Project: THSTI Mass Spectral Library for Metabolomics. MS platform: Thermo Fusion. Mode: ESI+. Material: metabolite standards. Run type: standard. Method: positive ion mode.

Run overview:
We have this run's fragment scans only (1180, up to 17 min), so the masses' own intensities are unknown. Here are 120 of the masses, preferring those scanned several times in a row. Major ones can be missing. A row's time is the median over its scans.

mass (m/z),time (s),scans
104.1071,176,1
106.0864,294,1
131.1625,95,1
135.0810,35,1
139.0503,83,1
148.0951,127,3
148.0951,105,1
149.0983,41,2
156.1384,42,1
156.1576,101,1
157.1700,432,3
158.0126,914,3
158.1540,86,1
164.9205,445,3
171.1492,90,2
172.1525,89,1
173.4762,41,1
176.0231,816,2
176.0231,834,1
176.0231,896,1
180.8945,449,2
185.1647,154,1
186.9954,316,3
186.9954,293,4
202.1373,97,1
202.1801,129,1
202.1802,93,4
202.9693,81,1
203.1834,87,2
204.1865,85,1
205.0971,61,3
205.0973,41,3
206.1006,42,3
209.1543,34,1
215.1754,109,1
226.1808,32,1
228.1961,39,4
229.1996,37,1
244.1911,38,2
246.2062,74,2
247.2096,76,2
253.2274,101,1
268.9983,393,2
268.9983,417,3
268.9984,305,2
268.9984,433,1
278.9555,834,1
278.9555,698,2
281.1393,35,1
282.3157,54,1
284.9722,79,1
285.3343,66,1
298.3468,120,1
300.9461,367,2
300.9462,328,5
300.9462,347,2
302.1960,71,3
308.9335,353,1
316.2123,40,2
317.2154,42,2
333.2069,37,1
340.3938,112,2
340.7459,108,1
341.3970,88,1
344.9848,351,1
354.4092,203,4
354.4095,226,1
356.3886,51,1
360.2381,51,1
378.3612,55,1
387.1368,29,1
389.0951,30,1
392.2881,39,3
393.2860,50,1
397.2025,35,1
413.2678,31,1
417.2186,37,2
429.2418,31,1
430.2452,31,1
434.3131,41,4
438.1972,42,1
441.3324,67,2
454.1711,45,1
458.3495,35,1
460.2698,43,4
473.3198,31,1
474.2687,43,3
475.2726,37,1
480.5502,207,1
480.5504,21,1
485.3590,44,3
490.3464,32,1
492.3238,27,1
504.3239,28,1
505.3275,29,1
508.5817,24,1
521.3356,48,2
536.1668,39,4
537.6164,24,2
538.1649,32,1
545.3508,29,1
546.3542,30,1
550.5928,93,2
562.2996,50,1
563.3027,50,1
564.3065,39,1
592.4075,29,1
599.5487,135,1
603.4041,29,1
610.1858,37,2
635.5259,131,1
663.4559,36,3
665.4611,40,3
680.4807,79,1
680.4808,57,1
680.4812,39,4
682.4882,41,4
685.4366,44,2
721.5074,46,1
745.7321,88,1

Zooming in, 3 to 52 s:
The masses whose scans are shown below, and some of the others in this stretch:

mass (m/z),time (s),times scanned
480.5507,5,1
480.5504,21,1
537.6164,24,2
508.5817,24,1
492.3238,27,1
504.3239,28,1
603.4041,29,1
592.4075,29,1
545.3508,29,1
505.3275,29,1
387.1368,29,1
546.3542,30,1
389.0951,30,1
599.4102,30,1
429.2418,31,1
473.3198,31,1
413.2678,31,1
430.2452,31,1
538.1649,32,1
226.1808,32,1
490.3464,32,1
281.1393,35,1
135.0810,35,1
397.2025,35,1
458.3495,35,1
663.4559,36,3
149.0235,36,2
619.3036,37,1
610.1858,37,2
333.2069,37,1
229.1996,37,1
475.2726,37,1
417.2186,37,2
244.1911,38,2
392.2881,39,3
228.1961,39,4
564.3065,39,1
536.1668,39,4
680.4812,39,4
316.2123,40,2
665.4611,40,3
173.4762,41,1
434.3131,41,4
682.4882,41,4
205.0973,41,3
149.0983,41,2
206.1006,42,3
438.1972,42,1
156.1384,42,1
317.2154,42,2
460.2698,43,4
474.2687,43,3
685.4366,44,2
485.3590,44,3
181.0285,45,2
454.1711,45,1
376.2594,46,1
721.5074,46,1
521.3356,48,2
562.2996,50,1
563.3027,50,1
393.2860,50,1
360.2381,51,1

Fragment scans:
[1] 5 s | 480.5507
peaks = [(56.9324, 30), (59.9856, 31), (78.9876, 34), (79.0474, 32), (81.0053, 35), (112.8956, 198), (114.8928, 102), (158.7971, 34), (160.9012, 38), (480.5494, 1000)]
Likely inorganic or metal-containing ion.

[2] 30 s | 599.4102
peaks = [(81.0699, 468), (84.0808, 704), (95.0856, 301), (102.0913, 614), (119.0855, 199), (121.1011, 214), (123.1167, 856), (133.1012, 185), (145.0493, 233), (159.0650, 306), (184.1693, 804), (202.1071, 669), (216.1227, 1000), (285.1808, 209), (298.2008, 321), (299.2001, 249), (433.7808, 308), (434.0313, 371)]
Small ions: 133.1012 C10H13+, 123.1167 C9H15+, 121.1011 C9H13+, 119.0855 C9H11+, 102.0913 C5H12NO+, 95.0856 C7H11+, 84.0808 C5H10N+, 81.0699 C6H9+. Possible markers: 84.0808 (lysine or pipecolate immonium).

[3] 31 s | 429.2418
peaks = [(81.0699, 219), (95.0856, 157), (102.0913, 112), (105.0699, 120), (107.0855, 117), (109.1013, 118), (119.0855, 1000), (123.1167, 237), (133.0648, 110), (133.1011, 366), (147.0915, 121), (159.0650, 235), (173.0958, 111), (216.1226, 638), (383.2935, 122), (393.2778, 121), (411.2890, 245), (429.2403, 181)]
Small ions: 173.0958 C12H13O+, 147.0915 C9H11N2+, 133.1011 C10H13+, 123.1167 C9H15+, 119.0855 C9H11+, 109.1013 C8H13+, 107.0855 C8H11+, 105.0699 C8H9+, 102.0913 C5H12NO+, 95.0856 C7H11+, 81.0699 C6H9+. Ranked ion formulas (unconfirmed): C21H37N2O5S+ 0.44.

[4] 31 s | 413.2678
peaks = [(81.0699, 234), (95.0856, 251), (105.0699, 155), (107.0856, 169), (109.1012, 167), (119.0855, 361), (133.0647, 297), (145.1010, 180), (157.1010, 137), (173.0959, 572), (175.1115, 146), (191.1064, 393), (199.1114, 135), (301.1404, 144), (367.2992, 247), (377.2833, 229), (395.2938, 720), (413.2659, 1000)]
Small ions: 157.1010 C12H13+, 145.1010 C11H13+, 119.0855 C9H11+, 109.1012 C8H13+, 107.0856 C8H11+, 105.0699 C8H9+, 95.0856 C7H11+, 81.0699 C6H9+.

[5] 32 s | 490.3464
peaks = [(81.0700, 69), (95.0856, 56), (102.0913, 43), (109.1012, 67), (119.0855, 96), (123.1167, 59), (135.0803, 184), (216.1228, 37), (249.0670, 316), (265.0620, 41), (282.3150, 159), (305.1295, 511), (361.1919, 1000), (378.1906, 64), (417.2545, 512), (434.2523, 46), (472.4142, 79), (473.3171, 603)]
Tentative composition C29H49NO3P+. Likely class: Benzene and substituted derivatives.
Fragment ions:
  81.0700: C6H9+
  95.0856: C7H11+
  109.1012: C8H13+
  119.0855: C9H11+
  123.1167: C9H15+
  249.0670: C13H14O3P+
  282.3150: C19H40N+
  305.1295: C17H22O3P+
  361.1919: C21H30O3P+
  417.2545: C25H38O3P+ (loss of C4H11N)
  473.3171: C29H46O3P+ (loss of NH3)

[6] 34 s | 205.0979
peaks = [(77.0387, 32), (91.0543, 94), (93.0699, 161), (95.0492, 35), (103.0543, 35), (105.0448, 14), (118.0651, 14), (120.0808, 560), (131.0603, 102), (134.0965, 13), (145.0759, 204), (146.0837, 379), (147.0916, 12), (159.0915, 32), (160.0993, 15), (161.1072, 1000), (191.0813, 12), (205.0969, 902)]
C11H13N2O2+; most likely C11H12N2O2 as [M+H]+. No structure assigned.
Fragment ions:
  91.0543: C7H7+
  93.0699: C7H9+
  120.0808: C8H10N+ (loss of C3H3NO2)
  131.0603: C8H7N2+ (loss of C3H6O2)
  145.0759: C9H9N2+ (loss of C2H4O2)
  146.0837: C9H10N2+•
  161.1072: C10H13N2+ (loss of CO2)
  205.0969: C11H13N2O2+ (precursor)
Ranked candidates for C11H12N2O2 [M+H]+:
  0.40 methyl 5,6-dimethylbenzimidazole-1-carboxylate, COC(=O)n1cnc2cc(C)c(C)cc21
  0.04 Cc1cc2nc(C)n(C(=O)O)c2cc1C (in silico)
  0.56 something else

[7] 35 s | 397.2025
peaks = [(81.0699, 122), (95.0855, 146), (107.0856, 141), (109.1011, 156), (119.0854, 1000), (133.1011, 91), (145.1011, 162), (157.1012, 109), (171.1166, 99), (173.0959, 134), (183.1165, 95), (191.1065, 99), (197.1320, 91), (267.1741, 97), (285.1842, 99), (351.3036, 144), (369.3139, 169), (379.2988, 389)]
Tentative composition C24H29O5+. A better scan would help confirm this.
Fragment ions:
  81.0699: C6H9+
  95.0855: C7H11+
  107.0856: C8H11+
  109.1011: C8H13+
  119.0854: C9H11+
  133.1011: C10H13+
  145.1011: C11H13+
  157.1012: C12H13+
  171.1166: C13H15+
  173.0959: C12H13O+
  183.1165: C14H15+
  191.1065: C12H15O2+
  197.1320: C15H17+
  267.1741: C19H23O+
  285.1842: C19H25O2+
Ranked candidates for C24H30O6 [M+H-H2O]+:
  0.15 Dimethyldibenzylidene sorbitol, Cc1ccc(C2OC3COC(c4ccc(C)c(C)c4)OC3C(C(O)CO)O2)cc1C
  0.05 Cc1ccc(C)c(C2OC3COC(c4cc(C)ccc4C)OC3C(C(O)CO)O2)c1
  0.80 something else

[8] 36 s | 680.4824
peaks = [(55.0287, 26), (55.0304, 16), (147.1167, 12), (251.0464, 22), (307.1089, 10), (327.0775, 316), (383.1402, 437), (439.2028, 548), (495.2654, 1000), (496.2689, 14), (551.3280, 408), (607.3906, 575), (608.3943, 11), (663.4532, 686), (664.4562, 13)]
Likely Tris(2,4-di-tert-butylphenyl)phosphate, CC(C)(C)c1ccc(OP(=O)(Oc2ccc(C(C)(C)C)cc2C(C)(C)C)Oc2ccc(C(C)(C)C)cc2C(C)(C)C)c(C(C)(C)C)c1 (C42H63O4P, [M+NH4]+).
Fragment ions:
  327.0775: C18H16O4P+
  383.1402: C22H24O4P+
  439.2028: C26H32O4P+
  495.2654: C30H40O4P+
  551.3280: C34H48O4P+
  607.3906: C38H56O4P+ (loss of C4H11N)
  663.4532: C42H64O4P+ (loss of NH3)
Ranked candidates for C42H63O4P [M+NH4]+:
  0.84 Tris(2,4-di-tert-butylphenyl)phosphate, CC(C)(C)c1ccc(OP(=O)(Oc2ccc(C(C)(C)C)cc2C(C)(C)C)Oc2ccc(C(C)(C)C)cc2C(C)(C)C)c(C(C)(C)C)c1
  0.16 something else

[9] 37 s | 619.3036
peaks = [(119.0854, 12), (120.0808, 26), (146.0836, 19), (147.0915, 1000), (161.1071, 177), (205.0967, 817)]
Small ions: 161.1071 C10H13N2+, 147.0915 C9H11N2+.

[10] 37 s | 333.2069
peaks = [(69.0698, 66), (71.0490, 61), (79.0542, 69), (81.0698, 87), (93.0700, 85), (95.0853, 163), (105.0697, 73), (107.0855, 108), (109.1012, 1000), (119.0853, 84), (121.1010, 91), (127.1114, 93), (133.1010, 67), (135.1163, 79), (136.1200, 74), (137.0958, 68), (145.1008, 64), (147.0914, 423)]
Tentative composition C20H29O4+.
Fragment ions:
  69.0698: C5H9+
  71.0490: C4H7O+
  79.0542: C6H7+
  81.0698: C6H9+
  93.0700: C7H9+
  95.0853: C7H11+
  105.0697: C8H9+
  107.0855: C8H11+
  109.1012: C8H13+
  119.0853: C9H11+
  121.1010: C9H13+
  127.1114: C8H15O+
  133.1010: C10H13+
  135.1163: C10H15+
  137.0958: C9H13O+
  145.1008: C11H13+

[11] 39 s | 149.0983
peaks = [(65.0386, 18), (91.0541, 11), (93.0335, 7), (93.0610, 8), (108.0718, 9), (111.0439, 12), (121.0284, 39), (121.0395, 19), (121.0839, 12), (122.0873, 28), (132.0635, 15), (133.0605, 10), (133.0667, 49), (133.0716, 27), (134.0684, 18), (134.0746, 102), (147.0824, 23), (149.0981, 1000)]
Losses from the precursor: HCN to 122.0873.

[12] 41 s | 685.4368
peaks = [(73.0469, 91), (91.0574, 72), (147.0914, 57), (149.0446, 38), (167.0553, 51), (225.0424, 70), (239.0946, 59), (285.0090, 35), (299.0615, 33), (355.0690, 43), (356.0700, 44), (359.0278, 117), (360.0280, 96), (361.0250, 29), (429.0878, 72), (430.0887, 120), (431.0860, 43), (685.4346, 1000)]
Elutes with scan 8, and the two masses fit one molecule, C42H63O4P, as [M+NH4]+ there and [M+Na]+ here. Without that clue: Likely siloxane background ion.

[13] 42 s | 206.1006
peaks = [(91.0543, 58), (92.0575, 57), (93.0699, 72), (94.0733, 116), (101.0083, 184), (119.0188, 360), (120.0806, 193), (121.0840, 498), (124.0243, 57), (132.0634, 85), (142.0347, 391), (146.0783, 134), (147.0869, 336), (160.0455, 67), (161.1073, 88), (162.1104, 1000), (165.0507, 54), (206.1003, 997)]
Ion formula C11H13N2O2+; adduct and structure open. The selected precursor is its M+1 isotope peak.

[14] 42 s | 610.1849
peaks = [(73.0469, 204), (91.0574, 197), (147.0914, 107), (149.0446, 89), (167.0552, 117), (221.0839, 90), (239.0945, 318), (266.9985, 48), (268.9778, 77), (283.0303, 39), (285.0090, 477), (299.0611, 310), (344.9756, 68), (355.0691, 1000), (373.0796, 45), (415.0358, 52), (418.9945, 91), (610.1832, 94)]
Likely siloxane background ion.

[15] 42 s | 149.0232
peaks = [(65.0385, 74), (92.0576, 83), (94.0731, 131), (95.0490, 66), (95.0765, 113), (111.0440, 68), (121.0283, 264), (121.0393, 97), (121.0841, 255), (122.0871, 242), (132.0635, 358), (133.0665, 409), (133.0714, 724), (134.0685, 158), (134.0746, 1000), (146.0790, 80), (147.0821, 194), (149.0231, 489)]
Tentative composition C8H5O3+.

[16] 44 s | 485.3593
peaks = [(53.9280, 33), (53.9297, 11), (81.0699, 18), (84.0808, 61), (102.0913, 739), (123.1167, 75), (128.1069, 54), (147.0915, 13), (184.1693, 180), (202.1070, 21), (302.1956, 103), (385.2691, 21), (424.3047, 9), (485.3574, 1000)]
Likely CC1(C)CC(OC(=O)CCC(=O)OC2CC(C)(C)N(CCO)C(C)(C)C2)CC(C)(C)N1CCO (C26H48N2O6, [M+H]+). Likely class: Piperidines.
Fragment ions:
  84.0808: C5H10N+ tetrahydropyridinium (piperidine type)
  102.0913: C5H12NO+
  123.1167: C9H15+
  128.1069: C7H14NO+
  184.1693: C11H22NO+ (piece *C1CC(C)(C)N(CCO)C(C)(C)C1)
  302.1956: C15H28NO5+ (piece *OC(=O)CCC(=O)OC1CC(C)(C)N(CCO)C(C)(C)C1)
  485.3574: C26H49N2O6+ (precursor)
Ranked candidates for C26H48N2O6 [M+H]+:
  0.72 CC1(C)CC(OC(=O)CCC(=O)OC2CC(C)(C)N(CCO)C(C)(C)C2)CC(C)(C)N1CCO
  0.04 CCON1C(C)(C)CC(OC(=O)CCC(=O)OC2CC(C)(C)N(OCC)C(C)(C)C2)CC1(C)C
  0.24 something else

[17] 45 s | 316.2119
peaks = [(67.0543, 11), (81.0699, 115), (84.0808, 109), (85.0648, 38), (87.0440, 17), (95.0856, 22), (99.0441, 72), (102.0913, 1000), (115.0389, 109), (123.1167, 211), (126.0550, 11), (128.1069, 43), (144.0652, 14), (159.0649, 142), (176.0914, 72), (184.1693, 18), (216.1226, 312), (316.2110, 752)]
Tentatively COC(=O)CCC(=O)OCCN1C(C)(C)CC(O)CC1(C)C (C16H29NO5, [M+H]+).
Fragment ions:
  81.0699: C6H9+
  84.0808: C5H10N+
  99.0441: C5H7O2+
  102.0913: C5H12NO+
  115.0389: C5H7O3+
  123.1167: C9H15+
  128.1069: C7H14NO+
  159.0649: C7H11O4+
  176.0914: C7H14NO4+
  216.1226: C10H18NO4+
  316.2110: C16H30NO5+ (precursor)
Ranked candidates for C16H29NO5 [M+H]+:
  0.61 COC(=O)CCC(=O)OCCN1C(C)(C)CC(O)CC1(C)C
  0.07 C=C(CC(=O)OC)OOCCN1C(C)(C)CC(O)CC1(C)C
  0.05 COC(=O)CCC(=O)OCCN1C(C)(C)CCC(O)C1(C)C
  0.27 something else

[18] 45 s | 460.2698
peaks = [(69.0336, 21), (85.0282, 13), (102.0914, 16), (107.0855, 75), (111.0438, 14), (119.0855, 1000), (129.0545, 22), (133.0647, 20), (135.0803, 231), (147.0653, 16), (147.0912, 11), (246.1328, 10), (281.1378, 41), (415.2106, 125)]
Tentative composition C26H38NO6+. A better scan would help confirm this.
Fragment ions:
  107.0855: C8H11+
  119.0855: C9H11+
  135.0803: C9H11O+
  281.1378: C15H21O5+
  415.2106: C24H31O6+ (loss of C2H7N)

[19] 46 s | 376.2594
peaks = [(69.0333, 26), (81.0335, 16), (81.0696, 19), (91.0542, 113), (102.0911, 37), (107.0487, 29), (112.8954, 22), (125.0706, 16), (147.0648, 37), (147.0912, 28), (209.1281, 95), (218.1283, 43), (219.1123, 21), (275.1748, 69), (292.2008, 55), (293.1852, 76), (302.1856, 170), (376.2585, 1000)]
[M+H]+ of C21H33N3O3; a weak lead is CC(C)(C)C(=O)Nc1cc(NC(=O)C(C)(C)C)cc(NC(=O)C(C)(C)C)c1 or something close to it.
Fragment ions:
  69.0333: C4H5O+
  81.0335: C5H5O+
  81.0696: C6H9+
  91.0542: C7H7+
  102.0911: C5H12NO+
  107.0487: C7H7O+
  125.0706: C6H9N2O+
  147.0912: C9H11N2+
  209.1281: C11H17N2O2+
  218.1283: C12H16N3O+
  219.1123: C12H15N2O2+
  275.1748: C16H23N2O2+
  293.1852: C16H25N2O3+ (loss of C5H9N)
  302.1856: C17H24N3O2+ (loss of C4H10O)
  376.2585: C21H34N3O3+ (precursor)
Ranked candidates for C21H33N3O3 [M+H]+:
  0.42 CC(C)(C)C(=O)Nc1cc(NC(=O)C(C)(C)C)cc(NC(=O)C(C)(C)C)c1
  0.05 N-[3,5-bis(2-methylbutanoylamino)phenyl]-2-methylbutanamide, CCC(C)C(=O)Nc1cc(NC(=O)C(C)CC)cc(NC(=O)C(C)CC)c1
  0.53 something else

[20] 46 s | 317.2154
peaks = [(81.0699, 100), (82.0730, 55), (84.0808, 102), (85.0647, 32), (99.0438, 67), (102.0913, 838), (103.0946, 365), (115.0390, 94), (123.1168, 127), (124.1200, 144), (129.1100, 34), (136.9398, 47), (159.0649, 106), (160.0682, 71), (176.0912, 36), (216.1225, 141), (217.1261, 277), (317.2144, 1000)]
Tentatively COC(=O)CCC(=O)OCCN1C(C)(C)CC(O)CC1(C)C (C16H29NO5, [M+H]+). The selected precursor is its M+1 isotope peak.

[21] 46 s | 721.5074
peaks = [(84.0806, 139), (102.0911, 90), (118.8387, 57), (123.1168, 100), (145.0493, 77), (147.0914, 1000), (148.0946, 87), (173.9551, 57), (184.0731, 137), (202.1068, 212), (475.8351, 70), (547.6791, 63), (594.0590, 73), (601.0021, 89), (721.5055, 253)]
Tentative composition C44H70N2O4P+. Another ion of the same compound would help confirm this.
Fragment ions:
  84.0806: C5H10N+
  102.0911: C5H12NO+
  123.1168: C9H15+
  147.0914: C9H11N2+
  184.0731: C5H15NO4P+
  721.5055: C44H70N2O4P+ (precursor)

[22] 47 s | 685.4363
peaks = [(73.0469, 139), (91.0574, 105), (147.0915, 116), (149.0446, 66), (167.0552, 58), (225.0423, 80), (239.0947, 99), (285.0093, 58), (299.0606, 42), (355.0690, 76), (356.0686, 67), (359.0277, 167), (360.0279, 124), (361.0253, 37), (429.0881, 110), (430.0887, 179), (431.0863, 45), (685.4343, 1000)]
Elutes with scan 8, and the two masses fit one molecule, C42H63O4P, as [M+NH4]+ there and [M+Na]+ here. Going by this scan only: Likely siloxane background ion.

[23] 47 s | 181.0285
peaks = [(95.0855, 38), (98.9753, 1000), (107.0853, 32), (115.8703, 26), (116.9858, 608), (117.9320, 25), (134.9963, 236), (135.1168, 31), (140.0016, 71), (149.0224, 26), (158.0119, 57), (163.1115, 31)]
Likely inorganic or metal-containing ion.

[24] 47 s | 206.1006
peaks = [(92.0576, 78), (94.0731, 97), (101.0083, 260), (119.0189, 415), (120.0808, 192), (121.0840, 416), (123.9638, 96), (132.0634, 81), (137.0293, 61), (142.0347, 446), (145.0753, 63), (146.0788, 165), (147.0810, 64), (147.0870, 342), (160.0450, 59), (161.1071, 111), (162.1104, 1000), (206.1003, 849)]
Ion formula C11H13N2O2+; adduct and structure open. The selected precursor is its M+1 isotope peak.

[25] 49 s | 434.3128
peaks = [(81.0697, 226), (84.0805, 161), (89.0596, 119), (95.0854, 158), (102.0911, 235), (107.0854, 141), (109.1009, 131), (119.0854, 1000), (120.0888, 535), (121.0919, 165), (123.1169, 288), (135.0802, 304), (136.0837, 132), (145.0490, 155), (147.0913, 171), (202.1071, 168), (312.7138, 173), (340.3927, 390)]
Small ions: 147.0913 C9H11N2+, 135.0802 C9H11O+, 123.1169 C9H15+, 119.0854 C9H11+, 109.1009 C8H13+, 107.0854 C8H11+, 102.0911 C5H12NO+, 95.0854 C7H11+, 89.0596 C4H9O2+, 84.0805 C5H10N+, 81.0697 C6H9+. Possible markers: 84.0805 (lysine or pipecolate immonium).

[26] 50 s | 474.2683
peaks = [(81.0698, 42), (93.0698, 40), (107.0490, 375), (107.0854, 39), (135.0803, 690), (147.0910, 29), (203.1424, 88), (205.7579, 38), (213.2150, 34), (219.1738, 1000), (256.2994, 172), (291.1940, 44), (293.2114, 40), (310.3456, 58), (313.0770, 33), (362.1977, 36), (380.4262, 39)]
Small ions: 135.0803 C9H11O+, 107.0490 C7H7O+. Ranked ion formulas (unconfirmed): C23H40NO9+ 0.18.

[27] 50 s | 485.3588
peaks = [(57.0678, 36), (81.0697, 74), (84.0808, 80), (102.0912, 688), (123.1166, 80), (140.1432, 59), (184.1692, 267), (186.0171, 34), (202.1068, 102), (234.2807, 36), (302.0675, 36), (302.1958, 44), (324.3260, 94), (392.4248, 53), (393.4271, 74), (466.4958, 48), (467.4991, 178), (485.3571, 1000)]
C26H49N2O6+; most likely C26H48N2O6 as [M+H]+. No structure assigned.
Fragment ions:
  81.0697: C6H9+
  84.0808: C5H10N+
  102.0912: C5H12NO+
  123.1166: C9H15+
  140.1432: C9H18N+
  184.1692: C11H22NO+
  202.1068: C9H16NO4+
  302.1958: C15H28NO5+
  324.3260: C21H42NO+
  485.3571: C26H49N2O6+ (precursor)
Ranked candidates for C26H48N2O6 [M+H]+:
  0.35 CC1(C)CC(OC(=O)CCC(=O)OC2CC(C)(C)N(CCO)C(C)(C)C2)CC(C)(C)N1CCO
  0.06 CCON1C(C)(C)CC(OC(=O)CCC(=O)OC2CC(C)(C)N(OCC)C(C)(C)C2)CC1(C)C
  0.04 CC1(C)CC(C(CC(=O)O)(C(=O)O)C2CC(C)(C)N(CCO)C(C)(C)C2)CC(C)(C)N1CCO
  0.04 CC(O)N1C(C)(C)CC(OC(=O)CCC(=O)OC2CC(C)(C)N(C(C)O)C(C)(C)C2)CC1(C)C
  0.51 something else

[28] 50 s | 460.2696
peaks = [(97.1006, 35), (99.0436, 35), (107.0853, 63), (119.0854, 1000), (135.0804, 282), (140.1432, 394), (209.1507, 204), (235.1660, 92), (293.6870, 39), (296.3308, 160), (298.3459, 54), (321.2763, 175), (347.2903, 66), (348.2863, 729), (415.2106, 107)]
Losses from the precursor: C2H7N to 415.2106. Small ions: 140.1432 C9H18N+, 135.0804 C9H11O+, 119.0854 C9H11+, 107.0853 C8H11+.

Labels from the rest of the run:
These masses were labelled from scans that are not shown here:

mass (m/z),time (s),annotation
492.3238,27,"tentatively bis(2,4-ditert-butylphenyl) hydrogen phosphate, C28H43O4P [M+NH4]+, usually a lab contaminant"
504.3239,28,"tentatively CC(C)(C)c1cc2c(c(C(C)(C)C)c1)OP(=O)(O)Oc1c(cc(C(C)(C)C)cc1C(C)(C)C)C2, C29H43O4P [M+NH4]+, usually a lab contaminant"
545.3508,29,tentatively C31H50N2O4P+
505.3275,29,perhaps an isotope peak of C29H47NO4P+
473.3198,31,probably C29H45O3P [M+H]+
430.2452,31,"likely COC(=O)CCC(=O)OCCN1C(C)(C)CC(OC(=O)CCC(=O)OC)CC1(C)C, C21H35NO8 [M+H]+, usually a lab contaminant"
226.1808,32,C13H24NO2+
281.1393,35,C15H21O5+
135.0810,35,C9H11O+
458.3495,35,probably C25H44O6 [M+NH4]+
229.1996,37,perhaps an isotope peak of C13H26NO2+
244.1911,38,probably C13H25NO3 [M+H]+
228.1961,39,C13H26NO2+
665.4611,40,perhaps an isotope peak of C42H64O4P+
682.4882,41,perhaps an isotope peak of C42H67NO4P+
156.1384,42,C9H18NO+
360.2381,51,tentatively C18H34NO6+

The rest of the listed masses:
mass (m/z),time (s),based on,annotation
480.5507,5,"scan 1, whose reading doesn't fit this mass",unassigned
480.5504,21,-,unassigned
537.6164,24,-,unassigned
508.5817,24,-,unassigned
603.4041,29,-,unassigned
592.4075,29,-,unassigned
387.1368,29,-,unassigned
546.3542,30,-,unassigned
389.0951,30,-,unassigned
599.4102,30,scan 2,unassigned
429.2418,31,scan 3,unassigned
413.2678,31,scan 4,unassigned
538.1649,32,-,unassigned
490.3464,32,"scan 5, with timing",probably [M+NH4]+ of the molecule that gives 473.3198 (C29H45O3P)
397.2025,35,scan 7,tentatively C24H29O5+
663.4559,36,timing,"probably [M+H]+ of the molecule that gives 680.4812 (likely Tris(2,4-di-tert-butylphenyl)phosphate), usually a lab contaminant"
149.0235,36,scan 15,tentatively C8H5O3+
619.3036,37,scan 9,unassigned
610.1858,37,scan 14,probably a siloxane background ion
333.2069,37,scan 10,tentatively C20H29O4+
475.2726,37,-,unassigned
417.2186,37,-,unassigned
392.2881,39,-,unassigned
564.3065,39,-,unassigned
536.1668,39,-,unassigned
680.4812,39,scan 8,"likely Tris(2,4-di-tert-butylphenyl)phosphate, C42H63O4P [M+NH4]+, usually a lab contaminant"
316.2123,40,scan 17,"tentatively COC(=O)CCC(=O)OCCN1C(C)(C)CC(O)CC1(C)C, C16H29NO5 [M+H]+, usually a lab contaminant"
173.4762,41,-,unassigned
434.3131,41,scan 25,unassigned
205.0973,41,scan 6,probably C11H12N2O2 [M+H]+
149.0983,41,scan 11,unassigned
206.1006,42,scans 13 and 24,perhaps an isotope peak of C11H13N2O2+
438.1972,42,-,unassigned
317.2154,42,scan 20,perhaps an isotope peak of C16H30NO5+
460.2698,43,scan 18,tentatively C26H38NO6+
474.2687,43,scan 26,unassigned
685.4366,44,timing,"probably [M+Na]+ of the molecule that gives 680.4812 (likely Tris(2,4-di-tert-butylphenyl)phosphate), usually a lab contaminant"
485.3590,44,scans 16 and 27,"likely CC1(C)CC(OC(=O)CCC(=O)OC2CC(C)(C)N(CCO)C(C)(C)C2)CC(C)(C)N1CCO, C26H48N2O6 [M+H]+, usually a lab contaminant"
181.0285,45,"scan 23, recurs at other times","probably an inorganic or metal-containing ion (perhaps background, or a peak's tail)"
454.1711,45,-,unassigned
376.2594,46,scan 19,"tentatively CC(C)(C)C(=O)Nc1cc(NC(=O)C(C)(C)C)cc(NC(=O)C(C)(C)C)c1 or an isomer, C21H33N3O3 [M+H]+, usually a lab contaminant"
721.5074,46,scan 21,tentatively C44H70N2O4P+
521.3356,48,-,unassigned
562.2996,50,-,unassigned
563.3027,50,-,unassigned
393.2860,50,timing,"probably [M+NH4]+ of the molecule that gives 376.2594 (C21H33N3O3), usually a lab contaminant"

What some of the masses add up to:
- At 31 s, 2 masses probably come from one molecule, C29H45O3P: 473.3198 [M+H]+ and 490.3464 [M+NH4]+.
- At 39 s, 3 masses probably come from one molecule, likely Tris(2,4-di-tert-butylphenyl)phosphate (C42H63O4P), usually a lab contaminant: 680.4812 [M+NH4]+, 663.4559 [M+H]+ and 685.4366 [M+Na]+.
- At 46 s, 2 masses probably come from one molecule, tentatively CC(C)(C)C(=O)Nc1cc(NC(=O)C(C)(C)C)cc(NC(=O)C(C)(C)C)c1 or an isomer (C21H33N3O3), usually a lab contaminant: 376.2594 [M+H]+ and 393.2860 [M+NH4]+.